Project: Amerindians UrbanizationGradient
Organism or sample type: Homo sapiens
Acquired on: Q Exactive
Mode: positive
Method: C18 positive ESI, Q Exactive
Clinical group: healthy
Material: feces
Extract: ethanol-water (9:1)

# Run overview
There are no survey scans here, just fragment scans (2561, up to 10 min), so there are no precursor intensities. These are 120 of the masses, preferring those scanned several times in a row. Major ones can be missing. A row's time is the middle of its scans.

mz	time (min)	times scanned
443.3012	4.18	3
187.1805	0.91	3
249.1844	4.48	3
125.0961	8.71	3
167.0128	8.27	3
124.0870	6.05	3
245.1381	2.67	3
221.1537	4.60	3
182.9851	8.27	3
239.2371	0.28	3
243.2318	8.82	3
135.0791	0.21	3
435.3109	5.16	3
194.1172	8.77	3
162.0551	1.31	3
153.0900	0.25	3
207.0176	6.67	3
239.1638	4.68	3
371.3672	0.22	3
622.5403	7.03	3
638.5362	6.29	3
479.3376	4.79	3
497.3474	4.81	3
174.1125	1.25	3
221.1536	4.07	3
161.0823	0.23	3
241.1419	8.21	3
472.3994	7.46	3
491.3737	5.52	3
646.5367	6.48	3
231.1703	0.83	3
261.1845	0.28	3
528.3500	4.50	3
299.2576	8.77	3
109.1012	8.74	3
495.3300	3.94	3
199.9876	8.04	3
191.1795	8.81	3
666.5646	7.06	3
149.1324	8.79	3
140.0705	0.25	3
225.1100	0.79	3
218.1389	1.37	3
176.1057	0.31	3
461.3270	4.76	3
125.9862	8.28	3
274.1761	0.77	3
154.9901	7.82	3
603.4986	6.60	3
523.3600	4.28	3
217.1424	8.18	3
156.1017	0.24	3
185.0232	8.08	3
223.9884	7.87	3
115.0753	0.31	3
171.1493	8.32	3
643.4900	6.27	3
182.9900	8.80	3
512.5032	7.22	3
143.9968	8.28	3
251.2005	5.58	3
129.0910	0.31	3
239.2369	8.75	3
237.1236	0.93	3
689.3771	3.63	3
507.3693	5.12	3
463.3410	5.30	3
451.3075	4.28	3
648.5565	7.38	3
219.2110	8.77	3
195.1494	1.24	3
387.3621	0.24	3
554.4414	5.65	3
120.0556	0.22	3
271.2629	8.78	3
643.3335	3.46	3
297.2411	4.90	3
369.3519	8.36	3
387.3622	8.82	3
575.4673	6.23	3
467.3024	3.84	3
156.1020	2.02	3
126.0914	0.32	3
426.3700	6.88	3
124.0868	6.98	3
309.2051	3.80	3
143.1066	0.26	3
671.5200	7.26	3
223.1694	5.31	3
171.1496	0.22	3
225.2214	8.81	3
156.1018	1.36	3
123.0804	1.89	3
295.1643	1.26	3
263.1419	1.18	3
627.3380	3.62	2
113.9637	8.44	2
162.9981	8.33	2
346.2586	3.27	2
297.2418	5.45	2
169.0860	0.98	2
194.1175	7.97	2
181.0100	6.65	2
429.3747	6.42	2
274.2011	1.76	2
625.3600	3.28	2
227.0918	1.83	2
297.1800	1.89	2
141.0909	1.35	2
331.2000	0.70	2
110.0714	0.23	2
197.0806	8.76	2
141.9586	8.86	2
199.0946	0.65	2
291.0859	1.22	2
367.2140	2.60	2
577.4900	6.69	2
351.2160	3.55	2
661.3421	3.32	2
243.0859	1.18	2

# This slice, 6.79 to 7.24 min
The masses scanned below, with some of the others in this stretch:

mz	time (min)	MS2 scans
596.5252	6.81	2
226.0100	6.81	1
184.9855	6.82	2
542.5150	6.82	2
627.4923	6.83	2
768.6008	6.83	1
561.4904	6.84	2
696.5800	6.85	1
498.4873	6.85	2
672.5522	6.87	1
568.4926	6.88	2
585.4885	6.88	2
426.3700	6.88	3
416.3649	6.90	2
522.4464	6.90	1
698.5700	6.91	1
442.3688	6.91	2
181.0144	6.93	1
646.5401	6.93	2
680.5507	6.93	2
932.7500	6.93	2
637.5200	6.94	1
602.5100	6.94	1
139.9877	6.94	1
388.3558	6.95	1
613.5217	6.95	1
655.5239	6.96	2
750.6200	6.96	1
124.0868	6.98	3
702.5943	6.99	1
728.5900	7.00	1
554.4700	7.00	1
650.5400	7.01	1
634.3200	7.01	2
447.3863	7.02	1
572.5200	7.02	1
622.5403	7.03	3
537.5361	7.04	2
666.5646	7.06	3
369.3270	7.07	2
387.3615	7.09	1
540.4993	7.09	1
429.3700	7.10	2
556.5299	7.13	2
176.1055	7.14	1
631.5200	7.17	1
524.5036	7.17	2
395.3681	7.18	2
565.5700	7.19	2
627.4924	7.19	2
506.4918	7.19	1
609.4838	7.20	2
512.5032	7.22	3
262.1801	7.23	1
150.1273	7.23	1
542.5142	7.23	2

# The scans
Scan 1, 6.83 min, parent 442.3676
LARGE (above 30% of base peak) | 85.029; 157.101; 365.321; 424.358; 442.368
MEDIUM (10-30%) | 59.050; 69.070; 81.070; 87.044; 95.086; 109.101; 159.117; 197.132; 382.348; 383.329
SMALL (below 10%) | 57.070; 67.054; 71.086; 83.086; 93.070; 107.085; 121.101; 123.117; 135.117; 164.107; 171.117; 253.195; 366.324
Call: The ion is C29H48NO2+.
Fragment ions:
  57.070: C4H9+
  59.050: C3H7O+
  67.054: C5H7+
  69.070: C5H9+
  71.086: C5H11+
  81.070: C6H9+
  83.086: C6H11+
  85.029: C4H5O2+
  87.044: C4H7O2+
  93.070: C7H9+
  95.086: C7H11+
  107.085: C8H11+
  109.101: C8H13+
  123.117: C9H15+
  157.101: C12H13+
  159.117: C12H15+
  164.107: C10H14NO+
  171.117: C13H15+
  197.132: C15H17+
  253.195: C19H25+
  365.321: C27H41+ loss of C2H7NO2
  382.348: C27H44N+ loss of C2H4O2
  383.329: C27H43O+ loss of C2H5NO
  424.358: C29H46NO+ loss of H2O
  442.368: precursor

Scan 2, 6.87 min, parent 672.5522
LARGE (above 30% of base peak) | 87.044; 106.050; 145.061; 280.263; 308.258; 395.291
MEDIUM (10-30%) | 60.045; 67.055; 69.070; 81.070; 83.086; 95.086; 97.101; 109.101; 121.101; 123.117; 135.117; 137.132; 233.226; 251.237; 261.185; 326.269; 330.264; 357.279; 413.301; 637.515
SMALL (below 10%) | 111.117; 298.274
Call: [M+NH4]+ of C37H70N2O7; a weak lead is CC(C)CCCCCCCCCCCC(=O)OC(CCCCCCCCCCCC(C)C)CC(=O)NCC(=O)NC(CO)C(=O)O or something close to it.
Fragment ions:
  60.045: C2H6NO+
  67.055: C5H7+
  69.070: C5H9+
  81.070: C6H9+
  83.086: C6H11+
  87.044: C4H7O2+
  95.086: C7H11+
  97.101: C7H13+
  106.050: C3H8NO3+
  109.101: C8H13+
  111.117: C8H15+
  123.117: C9H15+
  137.132: C10H17+
  145.061: C5H9N2O3+
  233.226: C17H29+
  251.237: C17H31O+
  261.185: C17H25O2+
  280.263: C18H34NO+
  298.274: C18H36NO2+
  308.258: C19H34NO2+
  326.269: C19H36NO3+
  330.264: C18H36NO4+
  357.279: C24H37O2+
  413.301: C22H41N2O5+
  637.515: C37H69N2O6+ loss of H2O + NH3
Ranked candidates for C37H70N2O7 [M+NH4]+:
  CC(C)CCCCCCCCCCCC(=O)OC(CCCCCCCCCCCC(C)C)CC(=O)NCC(=O)NC(CO)C(=O)O, p=20%
  not listed, p=80%

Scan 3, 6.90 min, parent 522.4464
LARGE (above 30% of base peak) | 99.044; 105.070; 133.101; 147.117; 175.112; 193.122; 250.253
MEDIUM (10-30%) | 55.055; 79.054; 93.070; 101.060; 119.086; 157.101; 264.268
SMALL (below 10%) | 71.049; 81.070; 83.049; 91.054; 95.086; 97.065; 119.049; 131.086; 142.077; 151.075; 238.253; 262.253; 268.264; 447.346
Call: By mass alone: 157.101 C12H13+, 147.117 C11H15+, 119.086 C9H11+, 105.070 C8H9+, 95.086 C7H11+, 93.070 C7H9+, 81.070 C6H9+, 79.054 C6H7+, 55.055 C4H7+.

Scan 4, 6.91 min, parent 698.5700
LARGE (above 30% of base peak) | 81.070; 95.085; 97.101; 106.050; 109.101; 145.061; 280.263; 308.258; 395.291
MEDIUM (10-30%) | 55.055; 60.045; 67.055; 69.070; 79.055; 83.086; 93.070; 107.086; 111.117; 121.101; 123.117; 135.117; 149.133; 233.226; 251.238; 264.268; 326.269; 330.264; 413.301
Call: By mass alone: 149.133 C11H17+, 123.117 C9H15+, 111.117 C8H15+, 109.101 C8H13+, 107.086 C8H11+, 106.050 C3H8NO3+, 97.101 C7H13+, 95.085 C7H11+, 93.070 C7H9+, 83.086 C6H11+, 81.070 C6H9+, 79.055 C6H7+, 69.070 C5H9+, 67.055 C5H7+, 60.045 C2H6NO+, 55.055 C4H7+.

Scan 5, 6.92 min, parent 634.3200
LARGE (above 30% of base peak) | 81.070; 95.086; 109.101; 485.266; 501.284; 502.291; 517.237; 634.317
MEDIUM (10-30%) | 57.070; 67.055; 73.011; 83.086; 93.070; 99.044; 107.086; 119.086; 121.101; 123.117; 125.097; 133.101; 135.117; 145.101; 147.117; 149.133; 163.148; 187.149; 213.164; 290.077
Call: Candidate ion formulas, none certain: C26H53NO14P+, score 0.11. By mass alone: 163.148 C12H19+, 149.133 C11H17+, 147.117 C11H15+, 145.101 C11H13+, 125.097 C8H13O+, 123.117 C9H15+, 119.086 C9H11+, 109.101 C8H13+, 107.086 C8H11+, 95.086 C7H11+, 93.070 C7H9+, 83.086 C6H11+, 81.070 C6H9+, 67.055 C5H7+, 57.070 C4H9+.

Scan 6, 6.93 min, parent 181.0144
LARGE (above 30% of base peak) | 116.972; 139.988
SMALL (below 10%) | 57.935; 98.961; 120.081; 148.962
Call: Likely inorganic or metal-containing ion.

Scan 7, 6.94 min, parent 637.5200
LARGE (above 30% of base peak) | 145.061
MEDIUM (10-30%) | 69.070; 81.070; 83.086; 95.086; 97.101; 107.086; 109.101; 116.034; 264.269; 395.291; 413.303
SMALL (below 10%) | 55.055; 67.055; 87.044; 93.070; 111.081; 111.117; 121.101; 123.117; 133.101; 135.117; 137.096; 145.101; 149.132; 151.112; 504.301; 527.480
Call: Elutes with scan 2, and together they fit one molecule, C37H70N2O7, as [M+NH4]+ there and [M+H-H2O]+ here. Without that clue: By mass alone: 149.132 C11H17+, 145.101 C11H13+, 123.117 C9H15+, 116.034 C4H6NO3+, 111.117 C8H15+, 111.081 C7H11O+, 109.101 C8H13+, 107.086 C8H11+, 97.101 C7H13+, 95.086 C7H11+, 93.070 C7H9+, 87.044 C4H7O2+, 83.086 C6H11+, 81.070 C6H9+, 69.070 C5H9+, 67.055 C5H7+, 55.055 C4H7+.

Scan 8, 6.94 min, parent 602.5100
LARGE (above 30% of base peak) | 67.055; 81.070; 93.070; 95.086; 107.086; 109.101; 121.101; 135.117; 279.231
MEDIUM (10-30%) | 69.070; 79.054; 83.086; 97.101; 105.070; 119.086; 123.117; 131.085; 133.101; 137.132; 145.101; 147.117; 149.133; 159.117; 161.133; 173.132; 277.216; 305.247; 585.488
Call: Candidate ion formulas, none certain: C38H68NO4+, score 0.33. By mass alone: 173.132 C13H17+, 161.133 C12H17+, 159.117 C12H15+, 149.133 C11H17+, 147.117 C11H15+, 145.101 C11H13+, 137.132 C10H17+, 131.085 C10H11+, 123.117 C9H15+, 119.086 C9H11+, 109.101 C8H13+, 107.086 C8H11+, 105.070 C8H9+, 97.101 C7H13+, 95.086 C7H11+, 93.070 C7H9+, 83.086 C6H11+, 81.070 C6H9+, 79.054 C6H7+, 69.070 C5H9+, 67.055 C5H7+.

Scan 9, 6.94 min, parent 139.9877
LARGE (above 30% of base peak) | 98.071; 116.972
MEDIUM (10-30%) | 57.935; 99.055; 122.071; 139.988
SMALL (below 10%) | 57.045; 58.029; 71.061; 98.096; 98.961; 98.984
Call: Likely inorganic or metal-containing ion. This scan alone may not settle the call.

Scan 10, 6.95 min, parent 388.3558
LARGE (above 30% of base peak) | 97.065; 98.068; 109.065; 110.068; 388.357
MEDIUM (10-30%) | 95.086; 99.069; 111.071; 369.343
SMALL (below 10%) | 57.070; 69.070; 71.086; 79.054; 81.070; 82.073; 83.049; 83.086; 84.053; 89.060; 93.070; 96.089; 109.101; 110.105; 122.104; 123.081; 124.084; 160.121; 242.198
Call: Ion formula probably C26H46NO+. This scan alone may not settle the call.
Fragment ions:
  57.070: C4H9+
  69.070: C5H9+
  71.086: C5H11+
  81.070: C6H9+
  83.049: C5H7O+
  83.086: C6H11+
  95.086: C7H11+
  97.065: C6H9O+
  109.065: C7H9O+
  109.101: C8H13+
  123.081: C8H11O+
  388.357: precursor

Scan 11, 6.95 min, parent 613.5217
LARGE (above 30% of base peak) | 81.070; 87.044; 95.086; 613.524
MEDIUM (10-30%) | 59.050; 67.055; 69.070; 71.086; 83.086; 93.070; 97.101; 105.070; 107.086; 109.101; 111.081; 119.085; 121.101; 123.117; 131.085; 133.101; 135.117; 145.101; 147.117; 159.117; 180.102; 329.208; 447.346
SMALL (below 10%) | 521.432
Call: Candidate ion formulas, none certain: C40H69O4+, score 0.32. By mass alone: 159.117 C12H15+, 147.117 C11H15+, 145.101 C11H13+, 131.085 C10H11+, 123.117 C9H15+, 119.085 C9H11+, 109.101 C8H13+, 107.086 C8H11+, 105.070 C8H9+, 97.101 C7H13+, 95.086 C7H11+, 93.070 C7H9+, 87.044 C4H7O2+, 83.086 C6H11+, 81.070 C6H9+, 71.086 C5H11+, 69.070 C5H9+, 67.055 C5H7+, 59.050 C3H7O+.

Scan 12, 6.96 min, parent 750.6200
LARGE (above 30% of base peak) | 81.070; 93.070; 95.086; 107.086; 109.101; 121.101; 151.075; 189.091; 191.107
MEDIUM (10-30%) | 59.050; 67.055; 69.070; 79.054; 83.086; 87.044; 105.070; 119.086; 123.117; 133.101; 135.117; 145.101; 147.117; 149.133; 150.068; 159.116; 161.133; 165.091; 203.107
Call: Candidate ion formulas, none certain: C52H80NO2+, score 0.14; C45H84NO7+, score 0.13. By mass alone: 161.133 C12H17+, 159.116 C12H15+, 149.133 C11H17+, 147.117 C11H15+, 145.101 C11H13+, 123.117 C9H15+, 119.086 C9H11+, 109.101 C8H13+, 107.086 C8H11+, 105.070 C8H9+, 95.086 C7H11+, 93.070 C7H9+, 87.044 C4H7O2+, 83.086 C6H11+, 81.070 C6H9+, 79.054 C6H7+, 69.070 C5H9+, 67.055 C5H7+, 59.050 C3H7O+.

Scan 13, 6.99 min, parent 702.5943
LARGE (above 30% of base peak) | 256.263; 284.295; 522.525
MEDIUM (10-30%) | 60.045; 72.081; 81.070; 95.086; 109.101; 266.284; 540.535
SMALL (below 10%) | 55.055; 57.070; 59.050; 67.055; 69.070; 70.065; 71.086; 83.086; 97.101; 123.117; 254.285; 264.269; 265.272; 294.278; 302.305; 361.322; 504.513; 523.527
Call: Candidate ion formulas, none certain: C44H81NO3P+, score 0.10. By mass alone: 109.101 C8H13+, 97.101 C7H13+, 95.086 C7H11+, 83.086 C6H11+, 81.070 C6H9+, 72.081 C4H10N+, 69.070 C5H9+, 67.055 C5H7+, 60.045 C2H6NO+, 57.070 C4H9+.

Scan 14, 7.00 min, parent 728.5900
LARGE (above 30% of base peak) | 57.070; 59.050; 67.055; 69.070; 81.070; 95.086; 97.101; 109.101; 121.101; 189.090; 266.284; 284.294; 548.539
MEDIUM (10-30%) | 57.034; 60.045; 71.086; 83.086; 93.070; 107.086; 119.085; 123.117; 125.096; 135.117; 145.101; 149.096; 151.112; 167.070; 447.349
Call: Candidate ion formulas, none certain: C42H83NO6P+, score 0.25. By mass alone: 145.101 C11H13+, 123.117 C9H15+, 119.085 C9H11+, 109.101 C8H13+, 107.086 C8H11+, 97.101 C7H13+, 95.086 C7H11+, 93.070 C7H9+, 83.086 C6H11+, 81.070 C6H9+, 71.086 C5H11+, 69.070 C5H9+, 67.055 C5H7+, 60.045 C2H6NO+, 59.050 C3H7O+, 57.070 C4H9+, 57.034 C3H5O+.

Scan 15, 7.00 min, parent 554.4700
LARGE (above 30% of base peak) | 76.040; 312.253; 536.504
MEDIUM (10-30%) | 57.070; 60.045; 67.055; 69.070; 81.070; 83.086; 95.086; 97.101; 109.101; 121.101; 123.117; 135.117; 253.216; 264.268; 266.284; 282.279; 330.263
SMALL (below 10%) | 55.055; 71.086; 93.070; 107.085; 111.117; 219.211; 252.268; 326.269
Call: By mass alone: 123.117 C9H15+, 111.117 C8H15+, 109.101 C8H13+, 107.085 C8H11+, 97.101 C7H13+, 95.086 C7H11+, 93.070 C7H9+, 83.086 C6H11+, 81.070 C6H9+, 76.040 C2H6NO2+, 71.086 C5H11+, 69.070 C5H9+, 67.055 C5H7+, 60.045 C2H6NO+, 57.070 C4H9+, 55.055 C4H7+.

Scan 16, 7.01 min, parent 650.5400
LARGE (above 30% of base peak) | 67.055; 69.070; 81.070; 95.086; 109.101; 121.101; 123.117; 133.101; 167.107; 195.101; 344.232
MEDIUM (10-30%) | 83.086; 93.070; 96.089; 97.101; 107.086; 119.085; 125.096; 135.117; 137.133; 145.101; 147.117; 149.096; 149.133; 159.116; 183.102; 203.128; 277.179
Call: By mass alone: 159.116 C12H15+, 149.133 C11H17+, 147.117 C11H15+, 145.101 C11H13+, 137.133 C10H17+, 123.117 C9H15+, 119.085 C9H11+, 109.101 C8H13+, 107.086 C8H11+, 97.101 C7H13+, 95.086 C7H11+, 93.070 C7H9+, 83.086 C6H11+, 81.070 C6H9+, 69.070 C5H9+, 67.055 C5H7+.

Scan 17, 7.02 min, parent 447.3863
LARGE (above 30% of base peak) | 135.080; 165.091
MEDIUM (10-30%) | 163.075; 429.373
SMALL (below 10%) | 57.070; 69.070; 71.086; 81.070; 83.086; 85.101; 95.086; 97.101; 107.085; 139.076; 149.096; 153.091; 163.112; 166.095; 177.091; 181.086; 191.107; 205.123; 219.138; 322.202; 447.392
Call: [M+H]+ of C29H50O3; a weak lead is Tocopherylquinone, CC1=C(C)C(=O)C(CCC(C)(O)CCCC(C)CCCC(C)CCCC(C)C)=C(C)C1=O or something close to it.
Fragment ions:
  57.070: C4H9+
  107.085: C8H11+
  135.080: C9H11O+
  139.076: C8H11O2+
  163.075: C10H11O2+
  165.091: C10H13O2+
  181.086: C10H13O3+
  205.123: C13H17O2+
  429.373: C29H49O2+ loss of H2O

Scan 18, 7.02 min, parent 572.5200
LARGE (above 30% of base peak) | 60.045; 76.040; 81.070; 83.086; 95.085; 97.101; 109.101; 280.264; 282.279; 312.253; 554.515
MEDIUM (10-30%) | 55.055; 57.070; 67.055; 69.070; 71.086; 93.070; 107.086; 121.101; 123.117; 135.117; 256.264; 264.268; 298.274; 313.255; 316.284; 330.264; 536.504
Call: By mass alone: 123.117 C9H15+, 109.101 C8H13+, 107.086 C8H11+, 97.101 C7H13+, 95.085 C7H11+, 93.070 C7H9+, 83.086 C6H11+, 81.070 C6H9+, 76.040 C2H6NO2+, 71.086 C5H11+, 69.070 C5H9+, 67.055 C5H7+, 60.045 C2H6NO+, 57.070 C4H9+, 55.055 C4H7+.

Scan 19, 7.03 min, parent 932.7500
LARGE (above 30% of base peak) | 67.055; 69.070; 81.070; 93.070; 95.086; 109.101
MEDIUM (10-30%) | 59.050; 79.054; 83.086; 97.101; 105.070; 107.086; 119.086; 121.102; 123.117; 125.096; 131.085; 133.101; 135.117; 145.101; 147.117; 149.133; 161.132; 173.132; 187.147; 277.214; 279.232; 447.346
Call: Ion formula probably C54H103NNaO9+. Another ion of the same compound would help confirm this.
Fragment ions:
  59.050: C3H7O+
  67.055: C5H7+
  69.070: C5H9+
  79.054: C6H7+
  81.070: C6H9+
  83.086: C6H11+
  93.070: C7H9+
  95.086: C7H11+
  97.101: C7H13+
  105.070: C8H9+
  107.086: C8H11+
  109.101: C8H13+
  119.086: C9H11+
  123.117: C9H15+
  125.096: C8H13O+
  131.085: C10H11+
  145.101: C11H13+
  147.117: C11H15+
  149.133: C11H17+
  161.132: C12H17+
  173.132: C13H17+
  187.147: C14H19+
  279.232: C18H31O2+

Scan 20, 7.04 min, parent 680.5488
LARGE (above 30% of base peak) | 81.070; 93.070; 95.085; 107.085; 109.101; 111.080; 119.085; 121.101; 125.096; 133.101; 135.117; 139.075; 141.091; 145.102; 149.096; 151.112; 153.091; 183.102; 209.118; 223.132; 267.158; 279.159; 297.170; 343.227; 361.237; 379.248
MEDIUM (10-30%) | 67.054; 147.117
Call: Candidate ion formulas, none certain: C40H74NO7+, score 0.25. By mass alone: 147.117 C11H15+, 145.102 C11H13+, 119.085 C9H11+, 109.101 C8H13+, 107.085 C8H11+, 95.085 C7H11+, 93.070 C7H9+, 81.070 C6H9+, 67.054 C5H7+.

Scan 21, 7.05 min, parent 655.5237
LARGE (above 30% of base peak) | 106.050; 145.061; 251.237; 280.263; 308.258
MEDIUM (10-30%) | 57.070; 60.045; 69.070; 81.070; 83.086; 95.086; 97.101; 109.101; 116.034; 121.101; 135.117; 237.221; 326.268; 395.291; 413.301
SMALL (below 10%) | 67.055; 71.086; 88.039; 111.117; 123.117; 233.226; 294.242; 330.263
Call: Elutes with scan 2, and together they fit one molecule, C37H70N2O7, as [M+NH4]+ there and [M+H]+ here. That would make the ion C37H71N2O7+.
Fragment ions:
  57.070: C4H9+
  60.045: C2H6NO+
  67.055: C5H7+
  69.070: C5H9+
  71.086: C5H11+
  81.070: C6H9+
  83.086: C6H11+
  88.039: C3H6NO2+
  95.086: C7H11+
  97.101: C7H13+
  106.050: C3H8NO3+
  109.101: C8H13+
  111.117: C8H15+
  116.034: C4H6NO3+
  123.117: C9H15+
  145.061: C5H9N2O3+
  233.226: C17H29+
  237.221: C16H29O+
  251.237: C17H31O+
  280.263: C18H34NO+
  294.242: C18H32NO2+
  308.258: C19H34NO2+
  326.268: C19H36NO3+
  330.263: C18H36NO4+
  395.291: C22H39N2O4+
  413.301: C22H41N2O5+

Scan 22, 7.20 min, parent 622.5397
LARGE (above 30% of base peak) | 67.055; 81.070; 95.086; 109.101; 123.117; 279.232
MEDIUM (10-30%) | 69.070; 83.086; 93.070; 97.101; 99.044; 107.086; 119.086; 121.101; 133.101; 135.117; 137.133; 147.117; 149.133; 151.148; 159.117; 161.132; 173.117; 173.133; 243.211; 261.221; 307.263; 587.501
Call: Ion formula probably C38H72NO5+.
Fragment ions:
  67.055: C5H7+
  69.070: C5H9+
  81.070: C6H9+
  83.086: C6H11+
  93.070: C7H9+
  95.086: C7H11+
  97.101: C7H13+
  99.044: C5H7O2+
  107.086: C8H11+
  109.101: C8H13+
  119.086: C9H11+
  123.117: C9H15+
  137.133: C10H17+
  147.117: C11H15+
  149.133: C11H17+
  151.148: C11H19+
  159.117: C12H15+
  161.132: C12H17+
  173.117: C9H17O3+
  173.133: C13H17+
  243.211: C18H27+
  261.221: C18H29O+
  279.232: C18H31O2+
  307.263: C20H35O2+
  587.501: C38H67O4+ loss of H2O + NH3

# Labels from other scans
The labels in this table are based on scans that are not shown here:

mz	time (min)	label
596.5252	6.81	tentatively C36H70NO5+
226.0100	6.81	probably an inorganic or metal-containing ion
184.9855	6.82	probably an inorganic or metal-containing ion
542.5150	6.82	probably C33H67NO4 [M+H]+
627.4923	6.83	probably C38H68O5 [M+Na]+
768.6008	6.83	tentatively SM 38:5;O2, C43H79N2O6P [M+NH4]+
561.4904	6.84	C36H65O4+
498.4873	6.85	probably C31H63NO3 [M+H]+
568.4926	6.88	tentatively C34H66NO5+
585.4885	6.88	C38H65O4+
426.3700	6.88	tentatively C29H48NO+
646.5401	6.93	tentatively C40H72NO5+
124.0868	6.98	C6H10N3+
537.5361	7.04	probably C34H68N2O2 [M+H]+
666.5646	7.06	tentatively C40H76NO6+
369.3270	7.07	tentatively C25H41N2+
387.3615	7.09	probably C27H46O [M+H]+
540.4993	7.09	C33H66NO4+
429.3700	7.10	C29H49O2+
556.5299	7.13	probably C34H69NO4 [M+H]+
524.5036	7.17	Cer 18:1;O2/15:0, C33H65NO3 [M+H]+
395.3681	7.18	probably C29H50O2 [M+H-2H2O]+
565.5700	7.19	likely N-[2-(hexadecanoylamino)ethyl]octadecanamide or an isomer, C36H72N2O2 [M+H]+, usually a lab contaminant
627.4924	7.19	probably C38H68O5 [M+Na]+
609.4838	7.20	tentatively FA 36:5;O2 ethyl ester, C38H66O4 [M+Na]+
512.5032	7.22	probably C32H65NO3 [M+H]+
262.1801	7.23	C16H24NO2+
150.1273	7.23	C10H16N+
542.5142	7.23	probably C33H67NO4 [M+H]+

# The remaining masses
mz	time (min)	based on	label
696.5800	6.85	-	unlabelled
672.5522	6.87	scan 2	tentatively CC(C)CCCCCCCCCCCC(=O)OC(CCCCCCCCCCCC(C)C)CC(=O)NCC(=O)NC(CO)C(=O)O or an isomer, C37H70N2O7 [M+NH4]+
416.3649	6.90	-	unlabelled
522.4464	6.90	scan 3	unlabelled
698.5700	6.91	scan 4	unlabelled
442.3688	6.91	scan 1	C29H48NO2+
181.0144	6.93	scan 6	probably an inorganic or metal-containing ion
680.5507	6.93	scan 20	unlabelled
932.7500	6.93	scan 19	tentatively C54H103NNaO9+
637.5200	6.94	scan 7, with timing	probably [M+H-H2O]+ of the molecule that gives 672.5522 (C37H70N2O7)
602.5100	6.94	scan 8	unlabelled
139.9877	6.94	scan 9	probably an inorganic or metal-containing ion
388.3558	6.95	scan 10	tentatively C26H46NO+
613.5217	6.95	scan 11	unlabelled
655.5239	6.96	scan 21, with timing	probably [M+H]+ of the molecule that gives 672.5522 (C37H70N2O7)
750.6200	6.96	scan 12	unlabelled
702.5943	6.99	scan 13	unlabelled
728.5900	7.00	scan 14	unlabelled
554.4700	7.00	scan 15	unlabelled
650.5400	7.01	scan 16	unlabelled
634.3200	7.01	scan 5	unlabelled
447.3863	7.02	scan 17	tentatively Tocopherylquinone or an isomer, C29H50O3 [M+H]+
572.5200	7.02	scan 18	unlabelled
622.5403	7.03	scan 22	tentatively C38H72NO5+
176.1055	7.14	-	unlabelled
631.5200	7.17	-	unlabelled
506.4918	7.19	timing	probably [M+H-H2O]+ of the molecule that gives 524.5036 (Cer 18:1;O2/15:0)

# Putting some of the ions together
- At 6.87 min, 3 masses probably come from one molecule, tentatively CC(C)CCCCCCCCCCCC(=O)OC(CCCCCCCCCCCC(C)C)CC(=O)NCC(=O)NC(CO)C(=O)O or an isomer (C37H70N2O7): 672.5522 [M+NH4]+, 655.5239 [M+H]+ and 637.5200 [M+H-H2O]+.
- At 7.17 min, 2 masses probably come from one molecule, Cer 18:1;O2/15:0 (C33H65NO3): 524.5036 [M+H]+ and 506.4918 [M+H-H2O]+.